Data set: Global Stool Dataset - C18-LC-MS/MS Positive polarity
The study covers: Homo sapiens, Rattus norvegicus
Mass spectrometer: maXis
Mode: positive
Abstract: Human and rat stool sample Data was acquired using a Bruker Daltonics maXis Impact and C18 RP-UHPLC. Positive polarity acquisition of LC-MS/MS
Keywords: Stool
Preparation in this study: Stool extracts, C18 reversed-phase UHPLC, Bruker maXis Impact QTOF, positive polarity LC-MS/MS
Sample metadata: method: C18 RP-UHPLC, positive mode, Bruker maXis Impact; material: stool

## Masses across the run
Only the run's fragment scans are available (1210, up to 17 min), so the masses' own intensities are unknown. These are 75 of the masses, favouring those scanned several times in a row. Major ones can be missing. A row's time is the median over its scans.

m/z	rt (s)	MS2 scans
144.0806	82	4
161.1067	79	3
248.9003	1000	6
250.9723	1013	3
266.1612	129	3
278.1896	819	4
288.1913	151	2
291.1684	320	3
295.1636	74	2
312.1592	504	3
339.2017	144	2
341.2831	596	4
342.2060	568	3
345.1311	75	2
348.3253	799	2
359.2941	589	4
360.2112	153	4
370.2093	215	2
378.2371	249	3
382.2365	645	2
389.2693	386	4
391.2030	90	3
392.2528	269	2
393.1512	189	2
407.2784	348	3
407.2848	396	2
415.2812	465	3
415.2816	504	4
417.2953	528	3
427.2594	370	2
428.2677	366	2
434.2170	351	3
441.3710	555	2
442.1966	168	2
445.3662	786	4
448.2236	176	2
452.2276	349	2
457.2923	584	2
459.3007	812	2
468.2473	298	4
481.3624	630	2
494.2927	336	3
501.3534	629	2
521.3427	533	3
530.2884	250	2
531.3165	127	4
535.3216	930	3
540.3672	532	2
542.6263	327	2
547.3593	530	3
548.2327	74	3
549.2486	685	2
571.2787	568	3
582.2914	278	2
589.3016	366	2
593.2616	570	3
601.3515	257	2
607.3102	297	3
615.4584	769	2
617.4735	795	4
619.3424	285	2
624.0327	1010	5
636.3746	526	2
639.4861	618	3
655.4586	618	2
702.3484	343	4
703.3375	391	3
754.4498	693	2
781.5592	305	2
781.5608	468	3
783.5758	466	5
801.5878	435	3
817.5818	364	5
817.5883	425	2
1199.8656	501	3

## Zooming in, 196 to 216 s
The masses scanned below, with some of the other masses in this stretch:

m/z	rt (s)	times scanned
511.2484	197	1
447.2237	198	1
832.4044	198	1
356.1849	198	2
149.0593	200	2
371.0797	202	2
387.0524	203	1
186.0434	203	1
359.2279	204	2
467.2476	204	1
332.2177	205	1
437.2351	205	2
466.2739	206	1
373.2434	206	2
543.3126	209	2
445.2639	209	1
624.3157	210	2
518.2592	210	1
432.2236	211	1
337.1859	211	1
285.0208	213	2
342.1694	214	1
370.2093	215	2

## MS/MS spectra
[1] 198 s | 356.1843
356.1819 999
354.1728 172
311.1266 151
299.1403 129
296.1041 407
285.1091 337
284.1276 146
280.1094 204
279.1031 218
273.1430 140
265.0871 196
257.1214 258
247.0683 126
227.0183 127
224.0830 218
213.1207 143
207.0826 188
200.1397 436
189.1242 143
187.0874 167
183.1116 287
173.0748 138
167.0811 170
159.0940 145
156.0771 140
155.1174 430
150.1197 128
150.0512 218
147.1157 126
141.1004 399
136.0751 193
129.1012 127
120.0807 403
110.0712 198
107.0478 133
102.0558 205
Tentative composition C21H26NO4+. This scan alone may not settle the call. Estimated probability 0.66.
Peak assignments:
102.0558 C4H8NO2+
107.0478 C7H7O+
120.0807 C8H10N+
136.0751 C8H10NO+
147.1157 C11H15+
279.1031 C18H15O3+
284.1276 C17H18NO3+
285.1091 C17H17O4+
311.1266 C19H19O4+
356.1819 C21H26NO4+ (precursor)

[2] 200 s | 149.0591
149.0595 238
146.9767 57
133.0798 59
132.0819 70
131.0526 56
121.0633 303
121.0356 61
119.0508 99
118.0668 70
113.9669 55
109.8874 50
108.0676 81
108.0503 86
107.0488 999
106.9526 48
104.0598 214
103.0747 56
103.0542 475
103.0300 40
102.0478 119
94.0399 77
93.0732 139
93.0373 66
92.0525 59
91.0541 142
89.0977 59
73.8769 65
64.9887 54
Ion C9H9O2+, likely [M+H]+ of C9H8O2; structure open. Estimated probability 0.90.
Peak assignments:
91.0541 C7H7+
103.0542 C8H7+
107.0488 C7H7O+
121.0633 C8H9O+
149.0595 C9H9O2+ (precursor)

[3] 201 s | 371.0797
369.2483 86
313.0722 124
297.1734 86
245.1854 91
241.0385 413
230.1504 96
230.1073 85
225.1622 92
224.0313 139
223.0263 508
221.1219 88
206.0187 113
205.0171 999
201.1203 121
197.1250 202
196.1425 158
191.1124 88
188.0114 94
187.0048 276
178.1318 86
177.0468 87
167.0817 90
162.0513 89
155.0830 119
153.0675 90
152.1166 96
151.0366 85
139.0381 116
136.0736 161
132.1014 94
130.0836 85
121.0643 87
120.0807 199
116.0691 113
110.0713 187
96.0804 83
Fragments with one fitting formula: 120.0807 C8H10N+, 116.0691 C5H10NO2+. Often a marker: 120.0807 (phenylalanine immonium); isomers are possible.

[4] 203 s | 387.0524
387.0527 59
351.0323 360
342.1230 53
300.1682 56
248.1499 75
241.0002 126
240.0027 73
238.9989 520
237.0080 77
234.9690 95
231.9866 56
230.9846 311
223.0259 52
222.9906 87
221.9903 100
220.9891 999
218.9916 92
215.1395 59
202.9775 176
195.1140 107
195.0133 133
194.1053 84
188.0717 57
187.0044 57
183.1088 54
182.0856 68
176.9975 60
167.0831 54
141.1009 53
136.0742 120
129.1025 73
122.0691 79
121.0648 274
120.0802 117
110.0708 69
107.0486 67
Ranked ion formulas (unconfirmed): C11H19N2O9S2+, score 0.23. Mass differences fit 2 H2O to 351.0323.

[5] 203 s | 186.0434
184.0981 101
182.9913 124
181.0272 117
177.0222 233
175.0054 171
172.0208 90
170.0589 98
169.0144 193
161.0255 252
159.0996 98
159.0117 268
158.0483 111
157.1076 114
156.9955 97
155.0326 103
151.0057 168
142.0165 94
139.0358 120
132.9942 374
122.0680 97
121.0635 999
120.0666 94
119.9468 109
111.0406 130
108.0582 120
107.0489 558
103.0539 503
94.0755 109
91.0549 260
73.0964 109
Mass differences fit CO to 158.0483, H2O + NH3 to 151.0057.

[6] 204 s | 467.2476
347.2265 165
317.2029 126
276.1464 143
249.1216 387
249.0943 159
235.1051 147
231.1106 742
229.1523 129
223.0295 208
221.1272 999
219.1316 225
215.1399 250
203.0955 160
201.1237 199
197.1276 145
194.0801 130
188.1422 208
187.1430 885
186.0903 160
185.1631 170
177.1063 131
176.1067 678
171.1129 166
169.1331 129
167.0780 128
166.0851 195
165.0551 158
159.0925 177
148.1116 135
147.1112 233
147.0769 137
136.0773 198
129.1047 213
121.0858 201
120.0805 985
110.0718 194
Ion C22H35N4O7+, likely [M+H]+ of C22H34N4O7; structure open. Estimated probability 0.87. Class: Polypeptides.
Peak assignments:
110.0718 C5H8N3+
120.0805 C8H10N+
147.0769 C5H11N2O3+
147.1112 C6H15N2O2+
148.1116 C10H14N+
159.0925 C10H11N2+
165.0551 C9H9O3+
166.0851 C9H12NO2+
169.1331 C9H17N2O+
171.1129 C8H15N2O2+
176.1067 C11H14NO+
185.1631 C10H21N2O+
186.0903 C12H12NO+
187.1430 C9H19N2O2+
188.1422 C13H18N+
194.0801 C10H12NO3+
197.1276 C10H17N2O2+
201.1237 C9H17N2O3+
215.1399 C10H19N2O3+
219.1316 C9H19N2O4+
221.1272 C12H17N2O2+
229.1523 C11H21N2O3+
249.0943 C10H17O7+
249.1216 C13H17N2O3+
317.2029 C15H29N2O5+
347.2265 C15H31N4O5+
Chance of each structure for C22H34N4O7 [M+H]+:
CC(C)CC(NC(=O)C(NC(=O)C(N)Cc1ccccc1)C(C)O)C(=O)NC(CO)C(=O)O (in silico) 0.06
CCC(C)C(NC(=O)C(NC(=O)C(N)Cc1ccccc1)C(C)O)C(=O)NC(CO)C(=O)O (in silico) 0.04
none of these 0.90

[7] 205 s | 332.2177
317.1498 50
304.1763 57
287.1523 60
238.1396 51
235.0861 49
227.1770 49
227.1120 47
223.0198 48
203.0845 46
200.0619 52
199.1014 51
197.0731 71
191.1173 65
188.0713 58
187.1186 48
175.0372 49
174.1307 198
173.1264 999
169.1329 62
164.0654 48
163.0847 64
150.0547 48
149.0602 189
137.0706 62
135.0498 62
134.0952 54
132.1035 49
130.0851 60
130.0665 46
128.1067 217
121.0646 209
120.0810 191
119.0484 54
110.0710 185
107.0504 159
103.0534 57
Ion C15H30N3O5+, likely [M+H]+ of C15H29N3O5; structure open. Estimated probability 0.92. Class: Carboxylic acids and derivatives. This scan alone may not settle the call.
Peak assignments:
103.0534 C8H7+
107.0504 C7H7O+
110.0710 C5H8N3+
119.0484 C8H7O+
120.0810 C8H10N+
121.0646 C8H9O+
128.1067 C7H14NO+
130.0665 C9H8N+
130.0851 C6H12NO2+
134.0952 C9H12N+
137.0706 C7H9N2O+
149.0602 C9H9O2+
150.0547 C8H8NO2+
163.0847 C9H11N2O+
164.0654 C4H10N3O4+
169.1329 C9H17N2O+
173.1264 C8H17N2O2+
227.1770 C12H23N2O2+
238.1396 C8H20N3O5+

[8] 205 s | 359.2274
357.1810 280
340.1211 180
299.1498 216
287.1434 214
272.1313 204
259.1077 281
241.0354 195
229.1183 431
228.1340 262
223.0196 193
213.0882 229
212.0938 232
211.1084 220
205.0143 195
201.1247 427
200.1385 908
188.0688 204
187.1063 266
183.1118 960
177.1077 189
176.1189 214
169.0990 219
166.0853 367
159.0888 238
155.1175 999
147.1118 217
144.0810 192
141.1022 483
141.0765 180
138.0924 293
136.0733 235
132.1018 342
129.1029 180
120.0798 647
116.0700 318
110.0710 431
Tentatively Asn-Ile-Leu, CCC(C)C(NC(=O)C(N)CC(N)=O)C(=O)NC(CC(C)C)C(=O)O or a related isomer (C16H30N4O5, [M+H]+). This scan alone may not settle the call. Estimated probability 0.51.
Peak assignments:
110.0710 C5H8N3+
116.0700 C5H10NO2+
120.0798 C8H10N+
129.1029 C6H13N2O+
132.1018 C6H14NO2+
138.0924 C8H12NO+
141.0765 C5H9N4O+
141.1022 C7H13N2O+
144.0810 C10H10N+
147.1118 C6H15N2O2+
155.1175 C8H15N2O+
166.0853 C9H12NO2+
169.0990 C13H13+
183.1118 C9H15N2O2+
187.1063 C8H15N2O3+
200.1385 C9H18N3O2+
211.1084 C10H15N2O3+
213.0882 C9H13N2O4+
228.1340 C10H18N3O3+
229.1183 C10H17N2O4+

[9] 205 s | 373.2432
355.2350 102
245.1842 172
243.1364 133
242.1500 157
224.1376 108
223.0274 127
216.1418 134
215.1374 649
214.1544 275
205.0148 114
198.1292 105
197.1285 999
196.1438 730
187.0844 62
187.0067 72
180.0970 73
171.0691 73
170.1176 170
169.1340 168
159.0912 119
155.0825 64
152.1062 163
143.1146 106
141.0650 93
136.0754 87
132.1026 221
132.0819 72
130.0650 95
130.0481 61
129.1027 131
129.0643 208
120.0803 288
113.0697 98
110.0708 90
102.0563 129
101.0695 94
Tentatively Gln-Ile-Leu, CCC(C)C(NC(=O)C(N)CCC(N)=O)C(=O)NC(CC(C)C)C(=O)O or a related isomer (C17H32N4O5, [M+H]+). Estimated probability 0.50.
Peak assignments:
101.0695 C4H9N2O+
102.0563 C4H8NO2+
110.0708 C5H8N3+
113.0697 C5H9N2O+
120.0803 C8H10N+
129.0643 C5H9N2O2+
129.1027 C6H13N2O+
132.0819 C9H10N+
132.1026 C6H14NO2+
136.0754 C8H10NO+
141.0650 C6H9N2O2+
152.1062 C9H14NO+
155.0825 C7H11N2O2+
159.0912 C10H11N2+
169.1340 C9H17N2O+
170.1176 C9H16NO2+
180.0970 C5H14N3O4+
187.0844 C11H11N2O+
196.1438 C10H18N3O+
197.1285 C10H17N2O2+
214.1544 C10H20N3O2+
215.1374 C10H19N2O3+
224.1376 C11H18N3O2+
242.1500 C11H20N3O3+
245.1842 C12H25N2O3+
355.2350 C17H31N4O4+

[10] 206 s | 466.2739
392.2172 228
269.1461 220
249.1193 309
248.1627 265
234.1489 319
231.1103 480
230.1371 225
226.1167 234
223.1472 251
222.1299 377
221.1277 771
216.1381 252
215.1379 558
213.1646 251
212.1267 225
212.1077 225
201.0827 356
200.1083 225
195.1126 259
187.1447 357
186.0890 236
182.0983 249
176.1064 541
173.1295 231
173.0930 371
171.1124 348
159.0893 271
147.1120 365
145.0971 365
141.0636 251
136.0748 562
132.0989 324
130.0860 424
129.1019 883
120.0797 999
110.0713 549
Ranked ion formulas (unconfirmed): C24H40N3O4S+, score 0.09.

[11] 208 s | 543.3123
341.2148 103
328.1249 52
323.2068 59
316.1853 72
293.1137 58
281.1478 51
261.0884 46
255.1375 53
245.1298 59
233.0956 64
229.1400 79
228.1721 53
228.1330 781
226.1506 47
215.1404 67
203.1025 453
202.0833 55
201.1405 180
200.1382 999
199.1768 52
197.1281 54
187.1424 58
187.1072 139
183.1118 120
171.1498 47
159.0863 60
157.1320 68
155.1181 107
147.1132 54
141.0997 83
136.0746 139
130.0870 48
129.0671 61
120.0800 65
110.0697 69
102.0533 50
Tentative composition C24H43N6O8+. The call may need more than this one scan. Estimated probability 0.51.
Peak assignments:
110.0697 C5H8N3+
120.0800 C8H10N+
129.0671 C5H9N2O2+
130.0870 C6H12NO2+
136.0746 C8H10NO+
147.1132 C6H15N2O2+
155.1181 C8H15N2O+
157.1320 C8H17N2O+
159.0863 C5H11N4O2+
171.1498 C9H19N2O+
183.1118 C9H15N2O2+
187.1072 C8H15N2O3+
187.1424 C9H19N2O2+
197.1281 C10H17N2O2+
200.1382 C9H18N3O2+
226.1506 C6H20N5O4+
228.1330 C10H18N3O3+
229.1400 C8H17N6O2+
233.0956 C17H13O+
255.1375 C17H19O2+
316.1853 C14H26N3O5+
328.1249 C12H18N5O6+

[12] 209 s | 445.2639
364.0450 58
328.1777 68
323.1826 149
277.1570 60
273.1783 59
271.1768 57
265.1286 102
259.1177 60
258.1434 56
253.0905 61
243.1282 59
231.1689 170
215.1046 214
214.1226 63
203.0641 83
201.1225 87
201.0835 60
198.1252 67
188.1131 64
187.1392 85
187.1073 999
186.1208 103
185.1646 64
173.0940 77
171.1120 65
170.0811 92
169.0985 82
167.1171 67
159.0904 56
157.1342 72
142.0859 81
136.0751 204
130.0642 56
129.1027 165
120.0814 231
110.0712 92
Ion C20H37N4O7+, likely [M+H]+ of C20H36N4O7; structure open. Estimated probability 0.92. Class: Polypeptides. This scan alone may not settle the call.
Peak assignments:
110.0712 C5H8N3+
120.0814 C8H10N+
129.1027 C6H13N2O+
130.0642 C9H8N+
136.0751 C8H10NO+
142.0859 C7H12NO2+
157.1342 C8H17N2O+
159.0904 C10H11N2+
167.1171 C9H15N2O+
169.0985 C8H13N2O2+
170.0811 C8H12NO3+
171.1120 C8H15N2O2+
185.1646 C10H21N2O+
187.1073 C8H15N2O3+
201.1225 C9H17N2O3+
203.0641 C7H11N2O5+
214.1226 C14H16NO+
231.1689 C11H23N2O3+
243.1282 C6H19N4O6+
258.1434 C11H20N3O4+
259.1177 C12H19O6+
265.1286 C11H21O7+
273.1783 C13H25N2O4+
Chance of each structure for C20H36N4O7 [M+H]+:
CC(C)CC(NC(=O)C(NC(=O)C(N)CC(=O)O)C(C)C)C(=O)NC(C(=O)O)C(C)C (in silico) 0.15
CCC(C)C(NC(=O)C(NC(=O)C(N)CC(=O)O)C(C)C)C(=O)NC(C(=O)O)C(C)C (in silico) 0.04
none of these 0.81

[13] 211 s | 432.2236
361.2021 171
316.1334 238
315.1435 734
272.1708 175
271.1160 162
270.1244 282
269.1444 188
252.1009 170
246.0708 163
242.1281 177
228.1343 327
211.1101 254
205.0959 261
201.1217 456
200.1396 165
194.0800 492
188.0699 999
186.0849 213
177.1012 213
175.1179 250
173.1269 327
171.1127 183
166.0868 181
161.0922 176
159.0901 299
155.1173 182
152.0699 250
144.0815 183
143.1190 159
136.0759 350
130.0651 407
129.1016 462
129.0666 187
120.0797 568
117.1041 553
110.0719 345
Tentative composition C21H30N5O5+. This scan alone may not settle the call. Estimated probability 0.74.
Peak assignments:
110.0719 C5H8N3+
120.0797 C8H10N+
129.0666 C5H9N2O2+
129.1016 C6H13N2O+
130.0651 C9H8N+
136.0759 C8H10NO+
143.1190 C7H15N2O+
144.0815 C10H10N+
152.0699 C8H10NO2+
155.1173 C8H15N2O+
159.0901 C10H11N2+
161.0922 C6H13N2O3+
166.0868 C9H12NO2+
171.1127 C8H15N2O2+
173.1269 C8H17N2O2+
175.1179 C6H15N4O2+
177.1012 C10H13N2O+
186.0849 C7H12N3O3+
188.0699 C11H10NO2+
194.0800 C10H12NO3+
200.1396 C9H18N3O2+
201.1217 C9H17N2O3+
205.0959 C11H13N2O2+
211.1101 C15H15O+
228.1343 C10H18N3O3+
242.1281 C14H16N3O+
252.1009 C16H14NO2+
272.1708 C11H22N5O3+
315.1435 C16H19N4O3+

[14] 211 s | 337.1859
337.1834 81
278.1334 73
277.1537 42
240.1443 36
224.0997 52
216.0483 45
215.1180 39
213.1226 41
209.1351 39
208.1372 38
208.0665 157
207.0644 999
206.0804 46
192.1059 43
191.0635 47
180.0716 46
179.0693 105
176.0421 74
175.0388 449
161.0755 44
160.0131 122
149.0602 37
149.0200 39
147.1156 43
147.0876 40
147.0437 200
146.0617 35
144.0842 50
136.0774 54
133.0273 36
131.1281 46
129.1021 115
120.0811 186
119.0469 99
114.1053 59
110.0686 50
[M+H]+ of C16H24N4O4; best candidate, uncertain: Sinapoylagmatine, COc1cc(C=CC(=O)NCCCCN=C(N)N)cc(OC)c1O. Estimated probability 0.61. Class: Cinnamic acids and derivatives.
Peak assignments:
120.0811 C8H10N+
129.1021 C6H13N2O+
131.1281 C5H15N4+
147.0437 C9H7O2+
147.0876 C4H11N4O2+
147.1156 C11H15+
175.0388 C10H7O3+
179.0693 C10H11O3+
206.0804 C11H12NO3+
207.0644 C11H11O4+
213.1226 C10H17N2O3+
277.1537 C15H21N2O3+
337.1834 C16H25N4O4+ (precursor)
Chance of each structure for C16H24N4O4 [M+H]+:
Sinapoylagmatine, COc1cc(C=CC(=O)NCCCCN=C(N)N)cc(OC)c1O 0.61
none of these 0.39

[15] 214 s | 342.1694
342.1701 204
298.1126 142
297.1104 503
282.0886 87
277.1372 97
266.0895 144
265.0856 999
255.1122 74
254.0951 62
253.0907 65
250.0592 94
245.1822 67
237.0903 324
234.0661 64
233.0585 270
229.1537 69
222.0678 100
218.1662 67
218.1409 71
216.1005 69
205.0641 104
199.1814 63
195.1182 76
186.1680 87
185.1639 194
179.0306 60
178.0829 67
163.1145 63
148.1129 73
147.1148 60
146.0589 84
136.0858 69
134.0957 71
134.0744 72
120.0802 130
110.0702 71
Composition C20H24NO4+; not identified further. Estimated probability 0.99. Class: Aporphines.
Peak assignments:
120.0802 C8H10N+
134.0957 C9H12N+
146.0589 C9H8NO+
147.1148 C11H15+
148.1129 C10H14N+
195.1182 C15H15+
216.1005 C13H14NO2+
237.0903 C16H13O2+
254.0951 C19H12N+
265.0856 C17H13O3+
297.1104 C18H17O4+
342.1701 C20H24NO4+ (precursor)

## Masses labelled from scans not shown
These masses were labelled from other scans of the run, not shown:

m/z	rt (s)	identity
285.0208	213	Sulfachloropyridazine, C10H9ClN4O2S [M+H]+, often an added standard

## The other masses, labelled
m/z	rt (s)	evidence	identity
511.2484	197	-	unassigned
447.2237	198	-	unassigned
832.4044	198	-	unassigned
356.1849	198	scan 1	tentatively C21H26NO4+
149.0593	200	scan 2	probably C9H8O2 [M+H]+
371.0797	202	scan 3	unassigned
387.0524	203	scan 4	unassigned
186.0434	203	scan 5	unassigned
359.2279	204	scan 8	tentatively Asn-Ile-Leu or an isomer, C16H30N4O5 [M+H]+
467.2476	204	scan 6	probably C22H34N4O7 [M+H]+
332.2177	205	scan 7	probably C15H29N3O5 [M+H]+
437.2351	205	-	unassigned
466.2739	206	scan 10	unassigned
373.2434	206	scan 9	tentatively Gln-Ile-Leu or an isomer, C17H32N4O5 [M+H]+
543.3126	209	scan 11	tentatively C24H43N6O8+
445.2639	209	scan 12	probably C20H36N4O7 [M+H]+
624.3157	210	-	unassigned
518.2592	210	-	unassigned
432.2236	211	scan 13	tentatively C21H30N5O5+
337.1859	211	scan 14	tentatively Sinapoylagmatine, C16H24N4O4 [M+H]+
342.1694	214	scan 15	C20H24NO4+
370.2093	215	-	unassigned